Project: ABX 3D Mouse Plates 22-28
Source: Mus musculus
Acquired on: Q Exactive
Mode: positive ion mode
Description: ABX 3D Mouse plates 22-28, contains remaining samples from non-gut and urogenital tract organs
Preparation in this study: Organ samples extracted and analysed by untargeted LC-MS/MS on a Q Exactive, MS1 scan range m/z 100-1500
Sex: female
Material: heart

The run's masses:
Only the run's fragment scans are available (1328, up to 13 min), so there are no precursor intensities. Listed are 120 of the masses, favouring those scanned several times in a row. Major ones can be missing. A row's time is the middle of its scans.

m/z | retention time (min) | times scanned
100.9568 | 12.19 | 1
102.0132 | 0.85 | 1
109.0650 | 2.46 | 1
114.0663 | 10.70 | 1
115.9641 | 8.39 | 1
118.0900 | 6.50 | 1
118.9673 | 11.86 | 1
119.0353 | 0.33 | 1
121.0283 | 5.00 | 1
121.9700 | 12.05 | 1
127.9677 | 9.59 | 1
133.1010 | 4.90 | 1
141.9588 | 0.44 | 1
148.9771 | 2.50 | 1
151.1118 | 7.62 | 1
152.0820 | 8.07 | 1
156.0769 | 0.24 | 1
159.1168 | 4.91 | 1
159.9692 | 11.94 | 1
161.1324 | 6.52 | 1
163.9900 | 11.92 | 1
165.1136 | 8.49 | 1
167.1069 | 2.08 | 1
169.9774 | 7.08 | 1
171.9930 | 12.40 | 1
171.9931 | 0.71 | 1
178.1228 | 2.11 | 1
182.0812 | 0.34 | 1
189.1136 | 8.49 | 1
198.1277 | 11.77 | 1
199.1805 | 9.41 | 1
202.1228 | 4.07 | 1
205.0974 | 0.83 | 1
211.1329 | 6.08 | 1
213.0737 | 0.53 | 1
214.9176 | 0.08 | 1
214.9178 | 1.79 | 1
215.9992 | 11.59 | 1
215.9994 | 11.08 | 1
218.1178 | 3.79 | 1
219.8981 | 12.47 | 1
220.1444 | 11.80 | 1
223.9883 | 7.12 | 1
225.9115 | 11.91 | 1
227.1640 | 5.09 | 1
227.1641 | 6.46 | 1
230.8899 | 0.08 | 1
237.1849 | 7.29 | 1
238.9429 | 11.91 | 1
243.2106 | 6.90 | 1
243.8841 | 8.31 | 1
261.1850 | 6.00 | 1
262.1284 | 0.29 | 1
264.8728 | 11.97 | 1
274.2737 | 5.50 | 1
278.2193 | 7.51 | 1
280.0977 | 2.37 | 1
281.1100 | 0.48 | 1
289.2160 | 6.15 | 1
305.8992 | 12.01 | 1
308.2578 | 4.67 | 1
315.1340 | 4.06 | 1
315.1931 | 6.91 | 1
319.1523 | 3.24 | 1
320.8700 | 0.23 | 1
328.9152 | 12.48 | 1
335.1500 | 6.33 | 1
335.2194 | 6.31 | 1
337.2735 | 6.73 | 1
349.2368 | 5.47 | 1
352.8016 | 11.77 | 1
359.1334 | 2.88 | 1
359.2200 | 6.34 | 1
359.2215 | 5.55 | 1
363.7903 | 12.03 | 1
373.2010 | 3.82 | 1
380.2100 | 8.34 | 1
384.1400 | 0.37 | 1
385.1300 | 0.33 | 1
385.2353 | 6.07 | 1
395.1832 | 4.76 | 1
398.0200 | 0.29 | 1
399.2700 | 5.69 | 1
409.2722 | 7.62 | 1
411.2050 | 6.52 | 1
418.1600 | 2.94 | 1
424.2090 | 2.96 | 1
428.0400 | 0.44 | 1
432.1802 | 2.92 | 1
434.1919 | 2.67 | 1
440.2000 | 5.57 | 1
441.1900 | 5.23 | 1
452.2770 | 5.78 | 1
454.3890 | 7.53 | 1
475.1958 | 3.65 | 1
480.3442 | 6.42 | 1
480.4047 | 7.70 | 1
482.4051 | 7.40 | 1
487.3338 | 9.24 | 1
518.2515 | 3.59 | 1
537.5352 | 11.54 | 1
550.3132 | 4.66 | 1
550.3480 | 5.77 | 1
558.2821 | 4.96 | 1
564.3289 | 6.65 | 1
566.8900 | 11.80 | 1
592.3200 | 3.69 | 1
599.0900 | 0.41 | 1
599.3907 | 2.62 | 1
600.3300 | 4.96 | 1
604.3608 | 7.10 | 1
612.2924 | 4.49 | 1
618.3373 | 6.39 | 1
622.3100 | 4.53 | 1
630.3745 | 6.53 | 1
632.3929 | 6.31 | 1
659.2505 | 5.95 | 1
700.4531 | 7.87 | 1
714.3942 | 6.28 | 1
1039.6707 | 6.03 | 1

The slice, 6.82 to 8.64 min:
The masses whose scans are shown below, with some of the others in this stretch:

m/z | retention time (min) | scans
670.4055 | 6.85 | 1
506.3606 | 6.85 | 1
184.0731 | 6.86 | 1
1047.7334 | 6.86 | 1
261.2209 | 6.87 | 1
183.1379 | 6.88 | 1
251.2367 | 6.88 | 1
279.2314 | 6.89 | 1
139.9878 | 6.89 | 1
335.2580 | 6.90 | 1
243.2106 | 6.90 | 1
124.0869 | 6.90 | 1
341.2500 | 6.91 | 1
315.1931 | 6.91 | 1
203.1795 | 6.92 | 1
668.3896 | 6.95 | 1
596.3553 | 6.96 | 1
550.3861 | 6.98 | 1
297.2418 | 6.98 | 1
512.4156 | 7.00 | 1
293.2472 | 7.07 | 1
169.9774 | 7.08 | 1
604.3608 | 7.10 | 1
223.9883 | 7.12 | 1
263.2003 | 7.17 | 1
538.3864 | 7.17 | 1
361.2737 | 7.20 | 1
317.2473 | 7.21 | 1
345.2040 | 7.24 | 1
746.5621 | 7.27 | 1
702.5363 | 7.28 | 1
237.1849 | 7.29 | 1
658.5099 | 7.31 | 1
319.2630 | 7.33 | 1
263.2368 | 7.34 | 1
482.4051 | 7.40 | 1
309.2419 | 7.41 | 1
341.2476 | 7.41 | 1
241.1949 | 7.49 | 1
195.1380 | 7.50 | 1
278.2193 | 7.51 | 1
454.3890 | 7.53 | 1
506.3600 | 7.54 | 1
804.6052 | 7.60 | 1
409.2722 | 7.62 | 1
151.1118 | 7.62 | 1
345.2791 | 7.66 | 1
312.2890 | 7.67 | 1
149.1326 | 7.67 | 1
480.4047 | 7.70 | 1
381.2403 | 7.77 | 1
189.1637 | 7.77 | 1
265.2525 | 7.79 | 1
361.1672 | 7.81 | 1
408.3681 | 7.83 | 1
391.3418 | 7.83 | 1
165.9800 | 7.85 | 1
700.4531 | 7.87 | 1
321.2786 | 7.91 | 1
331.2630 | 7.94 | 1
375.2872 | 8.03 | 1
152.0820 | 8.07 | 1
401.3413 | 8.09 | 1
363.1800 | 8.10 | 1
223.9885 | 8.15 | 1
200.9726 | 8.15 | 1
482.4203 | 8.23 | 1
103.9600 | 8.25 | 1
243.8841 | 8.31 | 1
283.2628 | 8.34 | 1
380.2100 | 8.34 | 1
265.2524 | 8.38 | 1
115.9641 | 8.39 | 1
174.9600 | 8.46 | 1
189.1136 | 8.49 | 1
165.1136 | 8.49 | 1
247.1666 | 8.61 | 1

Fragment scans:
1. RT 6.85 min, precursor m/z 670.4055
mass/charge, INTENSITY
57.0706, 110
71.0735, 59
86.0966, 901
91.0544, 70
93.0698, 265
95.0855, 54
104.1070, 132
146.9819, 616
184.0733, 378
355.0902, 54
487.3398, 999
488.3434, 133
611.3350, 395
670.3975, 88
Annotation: Best ion formula, uncertain: C33H62NNaO9P+. Another ion of the same compound would help confirm this. Confidence 0.59.
Peak assignments:
m/z 57.0706 C4H9+
m/z 86.0966 C5H12N+
m/z 91.0544 C7H7+
m/z 93.0698 C7H9+
m/z 95.0855 C7H11+
m/z 104.1070 C5H14NO+
m/z 146.9819 C2H5NaO4P+

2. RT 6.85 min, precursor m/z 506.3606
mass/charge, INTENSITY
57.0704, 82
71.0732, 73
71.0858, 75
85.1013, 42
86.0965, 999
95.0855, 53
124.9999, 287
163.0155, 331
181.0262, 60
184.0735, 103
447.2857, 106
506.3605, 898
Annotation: The ion is C26H53NO6P+. Confidence 1.00. Likely class: Glycerophospholipids.
Peak assignments:
m/z 57.0704 C4H9+
m/z 71.0858 C5H11+
m/z 85.1013 C6H13+
m/z 86.0965 C5H12N+
m/z 95.0855 C7H11+
m/z 124.9999 C2H6O4P+
m/z 163.0155 C5H8O4P+
m/z 181.0262 C5H10O5P+
m/z 184.0735 C5H15NO4P+
m/z 447.2857 C23H44O6P+ (loss of C3H9N)
m/z 506.3605 precursor

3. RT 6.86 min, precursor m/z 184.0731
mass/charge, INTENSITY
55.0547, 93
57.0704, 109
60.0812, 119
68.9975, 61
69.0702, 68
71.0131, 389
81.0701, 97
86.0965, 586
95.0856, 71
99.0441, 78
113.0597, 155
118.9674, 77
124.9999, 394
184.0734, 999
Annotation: The ion is C5H15NO4P+. Confidence 0.97.
Peak assignments:
m/z 55.0547 C4H7+
m/z 57.0704 C4H9+
m/z 60.0812 C3H10N+
m/z 69.0702 C5H9+
m/z 86.0965 C5H12N+ (loss of H3PO4)
m/z 124.9999 C2H6O4P+ (loss of C3H9N)
m/z 184.0734 precursor

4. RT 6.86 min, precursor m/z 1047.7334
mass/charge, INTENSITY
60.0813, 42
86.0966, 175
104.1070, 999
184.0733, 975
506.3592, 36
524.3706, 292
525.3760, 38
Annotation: The ion is C52H109N2O14P2+. Confidence 0.99.
Peak assignments:
m/z 60.0813 C3H10N+
m/z 86.0966 C5H12N+
m/z 104.1070 C5H14NO+
m/z 184.0733 C5H15NO4P+

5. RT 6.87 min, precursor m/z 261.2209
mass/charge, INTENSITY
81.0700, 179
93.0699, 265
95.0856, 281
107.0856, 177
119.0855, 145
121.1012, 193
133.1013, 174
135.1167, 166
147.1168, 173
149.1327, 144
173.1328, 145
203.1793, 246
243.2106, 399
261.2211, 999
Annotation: The ion is C18H29O+. Confidence 1.00.
Peak assignments:
m/z 81.0700 C6H9+
m/z 93.0699 C7H9+
m/z 95.0856 C7H11+
m/z 107.0856 C8H11+
m/z 119.0855 C9H11+
m/z 121.1012 C9H13+
m/z 133.1013 C10H13+
m/z 135.1167 C10H15+
m/z 147.1168 C11H15+
m/z 149.1327 C11H17+
m/z 173.1328 C13H17+ (loss of C5H12O)
m/z 203.1793 C15H23+ (loss of C3H6O)
m/z 243.2106 C18H27+ (loss of H2O)
m/z 261.2211 precursor

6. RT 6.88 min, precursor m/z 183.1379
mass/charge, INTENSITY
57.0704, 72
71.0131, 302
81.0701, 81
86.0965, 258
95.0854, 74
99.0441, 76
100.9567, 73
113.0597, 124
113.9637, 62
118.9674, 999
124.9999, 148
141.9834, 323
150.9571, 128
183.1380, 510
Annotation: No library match. No formula scored well. Fragments with one fitting formula: 113.0597 C6H9O2+, 99.0441 C5H7O2+, 95.0854 C7H11+, 81.0701 C6H9+, 71.0131 C3H3O2+, 57.0704 C4H9+.

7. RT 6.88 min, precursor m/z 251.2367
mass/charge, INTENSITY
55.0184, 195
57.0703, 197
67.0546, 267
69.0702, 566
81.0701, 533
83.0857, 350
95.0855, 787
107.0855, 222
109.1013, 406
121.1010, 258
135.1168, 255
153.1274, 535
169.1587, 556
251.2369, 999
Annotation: Ion C17H31O+, likely [M+H]+ of C17H30O; structure open. Confidence 0.84.
Chance of each structure for C17H30O [M+H]+:
CCCCCCCCC(=O)C=CC1CCCCC1 (in silico) (0.11)
not listed (0.89)
Peak assignments:
m/z 55.0184 C3H3O+
m/z 57.0703 C4H9+
m/z 67.0546 C5H7+
m/z 69.0702 C5H9+
m/z 81.0701 C6H9+
m/z 83.0857 C6H11+
m/z 95.0855 C7H11+
m/z 107.0855 C8H11+
m/z 109.1013 C8H13+
m/z 121.1010 C9H13+
m/z 135.1168 C10H15+
m/z 153.1274 C10H17O+ (loss of C7H14)
m/z 169.1587 C11H21O+ (loss of C6H10)
m/z 251.2369 precursor

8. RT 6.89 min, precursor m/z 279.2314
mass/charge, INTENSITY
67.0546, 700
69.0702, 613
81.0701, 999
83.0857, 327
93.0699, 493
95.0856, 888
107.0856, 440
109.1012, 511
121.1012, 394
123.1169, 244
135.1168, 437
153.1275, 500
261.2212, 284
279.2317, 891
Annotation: The ion is C18H31O2+. Confidence 1.00.
Peak assignments:
m/z 67.0546 C5H7+
m/z 69.0702 C5H9+
m/z 81.0701 C6H9+
m/z 83.0857 C6H11+
m/z 93.0699 C7H9+
m/z 95.0856 C7H11+
m/z 107.0856 C8H11+
m/z 109.1012 C8H13+
m/z 121.1012 C9H13+
m/z 123.1169 C9H15+
m/z 135.1168 C10H15+
m/z 153.1275 C10H17O+
m/z 261.2212 C18H29O+ (loss of H2O)
m/z 279.2317 precursor

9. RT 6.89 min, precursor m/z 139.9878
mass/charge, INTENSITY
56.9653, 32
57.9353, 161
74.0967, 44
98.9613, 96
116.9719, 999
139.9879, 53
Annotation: Likely inorganic or metal-containing ion. A better scan would help confirm this. Confidence 0.78.

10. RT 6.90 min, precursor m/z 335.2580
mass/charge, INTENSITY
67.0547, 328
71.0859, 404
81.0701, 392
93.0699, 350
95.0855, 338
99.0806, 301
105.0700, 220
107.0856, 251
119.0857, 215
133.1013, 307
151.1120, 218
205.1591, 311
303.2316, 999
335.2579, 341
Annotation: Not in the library, but it fragments like FA 20:4;O offset by +14.0157 = +CH2. 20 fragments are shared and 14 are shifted. That gives C21H34O3 ([M+H]+). Treat the relationship as a lead only.
Peak assignments:
m/z 67.0547 C5H7+
m/z 71.0859 C5H11+
m/z 81.0701 C6H9+
m/z 93.0699 C7H9+
m/z 95.0855 C7H11+
m/z 99.0806 C6H11O+
m/z 105.0700 C8H9+
m/z 107.0856 C8H11+
m/z 119.0857 C9H11+
m/z 133.1013 C10H13+
m/z 205.1591 C14H21O+
m/z 303.2316 C20H31O2+ (loss of CH4O)
m/z 335.2579 precursor

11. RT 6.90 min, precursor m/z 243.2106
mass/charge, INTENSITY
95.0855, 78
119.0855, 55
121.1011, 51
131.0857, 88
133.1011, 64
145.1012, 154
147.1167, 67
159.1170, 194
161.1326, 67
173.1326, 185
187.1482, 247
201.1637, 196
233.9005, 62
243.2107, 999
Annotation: The ion is C18H27+. Confidence 1.00.
Chance of each structure:
CC(=CCO)C1=CC2=C(CCCC1)CCCC2(C)C as [M+H-H2O]+ (0.06)
CC1=CCC2(O)C(C)(C)C3CC1C2(C)CC3=C(C)C as [M+H-H2O]+ (0.04)
C=C1C=C2CCC3CCCC2(C3C)C2C1C2(C)C as [M+H]+ (0.03)
not listed (0.87)
Peak assignments:
m/z 95.0855 C7H11+
m/z 119.0855 C9H11+
m/z 121.1011 C9H13+
m/z 131.0857 C10H11+
m/z 133.1011 C10H13+
m/z 145.1012 C11H13+ (loss of C7H14)
m/z 147.1167 C11H15+ (loss of C7H12)
m/z 159.1170 C12H15+ (loss of C6H12)
m/z 161.1326 C12H17+ (loss of C6H10)
m/z 173.1326 C13H17+ (loss of C5H10)
m/z 187.1482 C14H19+ (loss of C4H8)
m/z 201.1637 C15H21+ (loss of C3H6)
m/z 243.2107 precursor

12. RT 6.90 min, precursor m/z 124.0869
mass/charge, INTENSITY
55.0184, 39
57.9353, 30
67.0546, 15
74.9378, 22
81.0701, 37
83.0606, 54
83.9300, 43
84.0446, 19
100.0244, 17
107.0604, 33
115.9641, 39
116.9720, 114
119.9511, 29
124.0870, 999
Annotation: The ion is C6H10N3+.

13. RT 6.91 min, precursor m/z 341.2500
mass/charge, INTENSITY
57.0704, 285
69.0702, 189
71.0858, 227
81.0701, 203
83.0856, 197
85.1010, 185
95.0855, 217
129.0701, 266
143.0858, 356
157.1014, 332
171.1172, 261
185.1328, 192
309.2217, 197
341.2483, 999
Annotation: Best ion formula, uncertain: C23H33O2+. Confidence 0.80.
Peak assignments:
m/z 57.0704 C4H9+
m/z 69.0702 C5H9+
m/z 71.0858 C5H11+
m/z 81.0701 C6H9+
m/z 83.0856 C6H11+
m/z 85.1010 C6H13+
m/z 95.0855 C7H11+
m/z 129.0701 C10H9+
m/z 143.0858 C11H11+
m/z 157.1014 C12H13+
m/z 171.1172 C13H15+
m/z 185.1328 C14H17+
m/z 309.2217 C22H29O+ (loss of CH4O)
m/z 341.2483 precursor

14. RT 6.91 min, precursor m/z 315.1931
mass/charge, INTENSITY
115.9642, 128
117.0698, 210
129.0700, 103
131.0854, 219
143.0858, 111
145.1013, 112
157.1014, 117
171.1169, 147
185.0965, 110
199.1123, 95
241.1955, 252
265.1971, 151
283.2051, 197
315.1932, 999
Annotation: The ion is C18H28NaO3+. Another ion of the same compound would help confirm this. Confidence 0.96.
Peak assignments:
m/z 117.0698 C9H9+
m/z 129.0700 C10H9+
m/z 131.0854 C10H11+
m/z 143.0858 C11H11+
m/z 145.1013 C11H13+
m/z 157.1014 C12H13+
m/z 171.1169 C13H15+
m/z 241.1955 C18H25+
m/z 315.1932 precursor

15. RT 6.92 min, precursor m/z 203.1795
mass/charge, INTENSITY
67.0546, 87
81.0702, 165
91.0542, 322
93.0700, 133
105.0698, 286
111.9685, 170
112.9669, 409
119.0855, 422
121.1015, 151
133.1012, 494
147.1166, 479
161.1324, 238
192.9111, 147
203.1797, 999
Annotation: The ion is C15H23+. Confidence 1.00.
Peak assignments:
m/z 67.0546 C5H7+
m/z 81.0702 C6H9+
m/z 91.0542 C7H7+
m/z 93.0700 C7H9+
m/z 105.0698 C8H9+ (loss of C7H14)
m/z 119.0855 C9H11+ (loss of C6H12)
m/z 121.1015 C9H13+ (loss of C6H10)
m/z 133.1012 C10H13+ (loss of C5H10)
m/z 147.1166 C11H15+ (loss of C4H8)
m/z 161.1324 C12H17+ (loss of C3H6)
m/z 203.1797 precursor

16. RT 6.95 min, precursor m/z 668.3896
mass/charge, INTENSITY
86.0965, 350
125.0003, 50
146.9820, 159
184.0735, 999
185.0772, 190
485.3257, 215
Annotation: The ion is C33H60NNaO9P+. Confidence 0.93. Likely class: Glycerophospholipids.
Peak assignments:
m/z 86.0965 C5H12N+
m/z 146.9820 C2H5NaO4P+

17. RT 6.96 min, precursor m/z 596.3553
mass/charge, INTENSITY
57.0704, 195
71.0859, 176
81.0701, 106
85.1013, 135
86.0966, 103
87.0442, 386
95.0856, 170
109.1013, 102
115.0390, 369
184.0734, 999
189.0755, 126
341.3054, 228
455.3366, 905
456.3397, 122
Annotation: The ion is C28H55NO10P+. Confidence 1.00. Likely class: Glycerophospholipids.
Peak assignments:
m/z 57.0704 C4H9+
m/z 71.0859 C5H11+
m/z 81.0701 C6H9+
m/z 85.1013 C6H13+
m/z 86.0966 C5H12N+
m/z 87.0442 C4H7O2+
m/z 95.0856 C7H11+
m/z 109.1013 C8H13+
m/z 115.0390 C5H7O3+
m/z 184.0734 C5H15NO4P+
m/z 189.0755 C8H13O5+
m/z 341.3054 C21H41O3+
m/z 455.3366 C26H47O6+

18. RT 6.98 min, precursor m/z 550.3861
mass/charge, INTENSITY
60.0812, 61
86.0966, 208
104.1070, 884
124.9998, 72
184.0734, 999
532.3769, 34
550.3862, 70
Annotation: Fragments are those of a lysophosphatidylcholine. Mass fits LPC 20:1, C28H56NO7P, as [M+H]+. Double-bond position and branching are not determined.
Peak assignments:
m/z 60.0812 C3H10N+
m/z 86.0966 C5H12N+
m/z 104.1070 C5H14NO+
m/z 124.9998 C2H6O4P+
m/z 184.0734 C5H15NO4P+
m/z 550.3862 precursor

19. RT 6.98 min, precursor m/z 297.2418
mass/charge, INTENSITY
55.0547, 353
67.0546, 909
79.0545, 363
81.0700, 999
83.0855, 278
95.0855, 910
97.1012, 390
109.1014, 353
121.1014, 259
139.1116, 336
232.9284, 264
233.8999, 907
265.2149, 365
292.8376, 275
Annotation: The ion is C18H33O3+. Confidence 1.00. Likely class: Fatty Acyls.
Peak assignments:
m/z 55.0547 C4H7+
m/z 67.0546 C5H7+
m/z 79.0545 C6H7+
m/z 81.0700 C6H9+
m/z 83.0855 C6H11+
m/z 95.0855 C7H11+
m/z 97.1012 C7H13+
m/z 109.1014 C8H13+
m/z 121.1014 C9H13+
m/z 139.1116 C9H15O+

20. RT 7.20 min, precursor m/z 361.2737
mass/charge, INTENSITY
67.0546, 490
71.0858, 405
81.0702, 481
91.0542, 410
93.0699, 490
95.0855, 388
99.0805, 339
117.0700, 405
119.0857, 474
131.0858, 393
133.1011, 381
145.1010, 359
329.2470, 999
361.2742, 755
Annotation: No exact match. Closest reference: FA 20:4;O ([M+H-H2O]+ 303.2319), shifted by +58.0419 (+C3H6O). (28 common, 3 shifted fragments) That gives C23H37O3+. Treat the relationship as a lead only.
Peak assignments:
m/z 67.0546 C5H7+
m/z 71.0858 C5H11+
m/z 81.0702 C6H9+
m/z 91.0542 C7H7+
m/z 93.0699 C7H9+
m/z 95.0855 C7H11+
m/z 117.0700 C9H9+
m/z 119.0857 C9H11+
m/z 131.0858 C10H11+
m/z 133.1011 C10H13+
m/z 145.1010 C11H13+
m/z 361.2742 precursor

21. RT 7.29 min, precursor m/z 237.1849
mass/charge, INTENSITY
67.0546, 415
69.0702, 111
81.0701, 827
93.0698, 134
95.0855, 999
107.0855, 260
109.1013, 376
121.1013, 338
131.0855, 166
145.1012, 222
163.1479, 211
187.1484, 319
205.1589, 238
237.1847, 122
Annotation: The ion is C15H25O2+. Confidence 1.00.
Peak assignments:
m/z 67.0546 C5H7+
m/z 69.0702 C5H9+
m/z 81.0701 C6H9+
m/z 93.0698 C7H9+
m/z 95.0855 C7H11+
m/z 107.0855 C8H11+
m/z 109.1013 C8H13+
m/z 121.1013 C9H13+
m/z 163.1479 C12H19+ (loss of C3H6O2)
m/z 187.1484 C14H19+
m/z 205.1589 C14H21O+ (loss of CH4O)
m/z 237.1847 precursor

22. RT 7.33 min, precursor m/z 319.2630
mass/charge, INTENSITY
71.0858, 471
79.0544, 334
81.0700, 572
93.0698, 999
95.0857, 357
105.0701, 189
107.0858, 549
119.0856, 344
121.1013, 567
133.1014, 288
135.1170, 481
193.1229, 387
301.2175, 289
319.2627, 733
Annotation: The ion is C21H35O2+. Confidence 1.00.
Peak assignments:
m/z 71.0858 C5H11+
m/z 79.0544 C6H7+
m/z 81.0700 C6H9+
m/z 93.0698 C7H9+
m/z 95.0857 C7H11+
m/z 105.0701 C8H9+
m/z 107.0858 C8H11+
m/z 119.0856 C9H11+
m/z 121.1013 C9H13+
m/z 133.1014 C10H13+
m/z 135.1170 C10H15+
m/z 193.1229 C12H17O2+
m/z 319.2627 precursor

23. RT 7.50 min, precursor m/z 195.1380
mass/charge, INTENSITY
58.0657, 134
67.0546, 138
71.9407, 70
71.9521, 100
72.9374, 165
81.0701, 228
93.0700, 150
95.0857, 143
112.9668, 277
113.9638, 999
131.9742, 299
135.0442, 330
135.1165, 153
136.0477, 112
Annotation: Best ion formula, uncertain: C12H19O2+. Another ion of the same compound would help confirm this. Much of the strong signal is not assigned to this ion.

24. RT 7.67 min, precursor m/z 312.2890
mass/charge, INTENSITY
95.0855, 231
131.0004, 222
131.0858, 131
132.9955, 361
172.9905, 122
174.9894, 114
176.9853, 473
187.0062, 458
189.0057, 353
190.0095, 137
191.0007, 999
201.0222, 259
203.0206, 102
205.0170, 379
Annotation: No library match. No formula scored well. Fragments with one fitting formula: 95.0855 C7H11+.

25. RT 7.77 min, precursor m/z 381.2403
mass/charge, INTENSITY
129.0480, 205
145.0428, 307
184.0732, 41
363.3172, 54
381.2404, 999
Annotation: Best ion formula, uncertain: C18H38O6P+. Another ion of the same compound would help confirm this.

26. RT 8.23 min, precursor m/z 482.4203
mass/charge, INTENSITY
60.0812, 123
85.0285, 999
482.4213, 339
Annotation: The ion is C29H56NO4+. Confidence 1.00.
Peak assignments:
m/z 60.0812 C3H10N+
m/z 85.0285 C4H5O2+
m/z 482.4213 precursor

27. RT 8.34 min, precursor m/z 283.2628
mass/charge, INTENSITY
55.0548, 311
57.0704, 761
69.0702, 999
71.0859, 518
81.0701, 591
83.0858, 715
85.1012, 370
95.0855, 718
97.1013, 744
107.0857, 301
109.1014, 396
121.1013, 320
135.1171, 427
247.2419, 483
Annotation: Ion C18H35O2+, likely [M+H]+ of C18H34O2; structure open. Confidence 0.80.
Peak assignments:
m/z 55.0548 C4H7+
m/z 57.0704 C4H9+
m/z 69.0702 C5H9+
m/z 71.0859 C5H11+
m/z 81.0701 C6H9+
m/z 83.0858 C6H11+
m/z 85.1012 C6H13+
m/z 95.0855 C7H11+
m/z 97.1013 C7H13+
m/z 107.0857 C8H11+
m/z 109.1014 C8H13+
m/z 121.1013 C9H13+
m/z 135.1171 C10H15+
m/z 247.2419 C18H31+ (loss of 2 H2O)

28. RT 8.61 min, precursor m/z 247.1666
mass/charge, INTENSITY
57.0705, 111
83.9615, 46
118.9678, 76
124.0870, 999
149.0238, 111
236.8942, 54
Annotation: The ion is C12H19N6+. Confidence 0.96.
Peak assignments:
m/z 57.0705 C4H9+
m/z 124.0870 C6H10N3+

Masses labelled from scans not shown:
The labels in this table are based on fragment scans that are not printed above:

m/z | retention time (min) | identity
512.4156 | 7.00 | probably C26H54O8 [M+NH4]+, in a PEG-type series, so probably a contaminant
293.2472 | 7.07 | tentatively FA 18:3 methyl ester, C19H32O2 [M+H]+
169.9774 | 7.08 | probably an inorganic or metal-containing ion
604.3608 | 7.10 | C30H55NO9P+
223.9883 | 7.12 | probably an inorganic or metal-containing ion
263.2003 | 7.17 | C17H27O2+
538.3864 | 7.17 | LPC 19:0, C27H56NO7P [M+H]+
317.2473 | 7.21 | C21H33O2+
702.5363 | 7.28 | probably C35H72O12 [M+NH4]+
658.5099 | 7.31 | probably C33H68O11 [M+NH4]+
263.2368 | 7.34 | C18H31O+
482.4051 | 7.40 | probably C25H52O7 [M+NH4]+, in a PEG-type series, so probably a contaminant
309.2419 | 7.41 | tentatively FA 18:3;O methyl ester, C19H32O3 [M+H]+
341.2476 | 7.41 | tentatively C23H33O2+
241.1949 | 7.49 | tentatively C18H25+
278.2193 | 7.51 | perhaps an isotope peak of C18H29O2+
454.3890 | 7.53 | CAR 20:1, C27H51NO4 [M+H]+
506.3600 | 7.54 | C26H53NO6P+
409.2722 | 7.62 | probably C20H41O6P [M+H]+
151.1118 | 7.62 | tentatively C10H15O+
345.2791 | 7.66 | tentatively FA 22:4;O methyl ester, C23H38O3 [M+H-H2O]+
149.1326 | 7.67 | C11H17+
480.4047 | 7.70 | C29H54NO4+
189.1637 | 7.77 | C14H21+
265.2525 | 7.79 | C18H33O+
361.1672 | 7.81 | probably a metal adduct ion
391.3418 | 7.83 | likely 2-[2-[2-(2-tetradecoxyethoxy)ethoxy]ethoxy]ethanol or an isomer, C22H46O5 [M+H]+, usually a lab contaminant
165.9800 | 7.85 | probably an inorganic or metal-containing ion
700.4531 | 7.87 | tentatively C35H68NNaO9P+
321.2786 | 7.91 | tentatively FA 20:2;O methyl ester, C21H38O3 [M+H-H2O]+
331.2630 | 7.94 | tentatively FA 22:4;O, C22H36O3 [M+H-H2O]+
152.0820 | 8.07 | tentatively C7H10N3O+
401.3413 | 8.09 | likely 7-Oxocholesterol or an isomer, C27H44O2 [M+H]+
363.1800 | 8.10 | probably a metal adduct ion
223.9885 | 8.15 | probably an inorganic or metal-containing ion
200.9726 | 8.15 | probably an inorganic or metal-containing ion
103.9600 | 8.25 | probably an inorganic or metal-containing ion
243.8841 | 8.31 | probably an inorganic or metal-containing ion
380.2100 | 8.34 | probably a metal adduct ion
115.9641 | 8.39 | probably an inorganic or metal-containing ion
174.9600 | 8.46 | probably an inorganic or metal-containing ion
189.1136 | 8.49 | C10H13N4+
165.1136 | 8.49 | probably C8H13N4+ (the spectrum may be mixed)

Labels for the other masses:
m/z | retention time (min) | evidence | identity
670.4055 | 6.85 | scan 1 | tentatively C33H62NNaO9P+
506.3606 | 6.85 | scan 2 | C26H53NO6P+
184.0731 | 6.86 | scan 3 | C5H15NO4P+
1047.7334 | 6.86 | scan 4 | C52H109N2O14P2+
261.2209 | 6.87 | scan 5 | C18H29O+
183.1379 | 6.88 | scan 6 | unlabelled
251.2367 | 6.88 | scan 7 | probably C17H30O [M+H]+
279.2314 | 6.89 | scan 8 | C18H31O2+
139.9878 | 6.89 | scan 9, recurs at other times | probably an inorganic or metal-containing ion (perhaps background, or a peak's tail)
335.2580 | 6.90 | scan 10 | probably C21H34O3 [M+H]+
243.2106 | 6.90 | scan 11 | C18H27+
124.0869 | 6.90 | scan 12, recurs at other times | probably C6H10N3+ (perhaps background, or a peak's tail)
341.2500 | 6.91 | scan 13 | tentatively C23H33O2+
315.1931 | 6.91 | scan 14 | probably C18H28NaO3+
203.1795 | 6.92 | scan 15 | C15H23+
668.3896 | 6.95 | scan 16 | C33H60NNaO9P+
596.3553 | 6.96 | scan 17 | C28H55NO10P+
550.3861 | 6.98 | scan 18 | LPC 20:1, C28H56NO7P [M+H]+
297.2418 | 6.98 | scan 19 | C18H33O3+
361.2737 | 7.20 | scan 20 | C23H37O3+
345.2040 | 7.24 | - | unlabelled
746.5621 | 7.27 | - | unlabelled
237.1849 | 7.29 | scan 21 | C15H25O2+
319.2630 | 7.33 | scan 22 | C21H35O2+
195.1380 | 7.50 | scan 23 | tentatively C12H19O2+ (the spectrum may be mixed)
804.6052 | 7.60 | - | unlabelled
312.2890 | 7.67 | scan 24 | unlabelled
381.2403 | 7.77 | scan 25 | tentatively C18H38O6P+
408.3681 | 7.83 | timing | probably [M+NH4]+ of the molecule that gives 391.3418 (C22H46O5), usually a lab contaminant
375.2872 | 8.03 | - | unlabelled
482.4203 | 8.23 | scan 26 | C29H56NO4+
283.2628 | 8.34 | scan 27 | probably C18H34O2 [M+H]+
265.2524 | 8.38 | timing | probably [M+H-H2O]+ of the molecule that gives 283.2628 (C18H34O2)
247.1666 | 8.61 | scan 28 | C12H19N6+

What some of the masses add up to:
- At 7.83 min, 2 masses probably come from one molecule, likely 2-[2-[2-(2-tetradecoxyethoxy)ethoxy]ethoxy]ethanol or an isomer (C22H46O5), usually a lab contaminant: 391.3418 [M+H]+ and 408.3681 [M+NH4]+.
- At 8.34 min, 2 masses probably come from one molecule, C18H34O2: 283.2628 [M+H]+ and 265.2524 [M+H-H2O]+.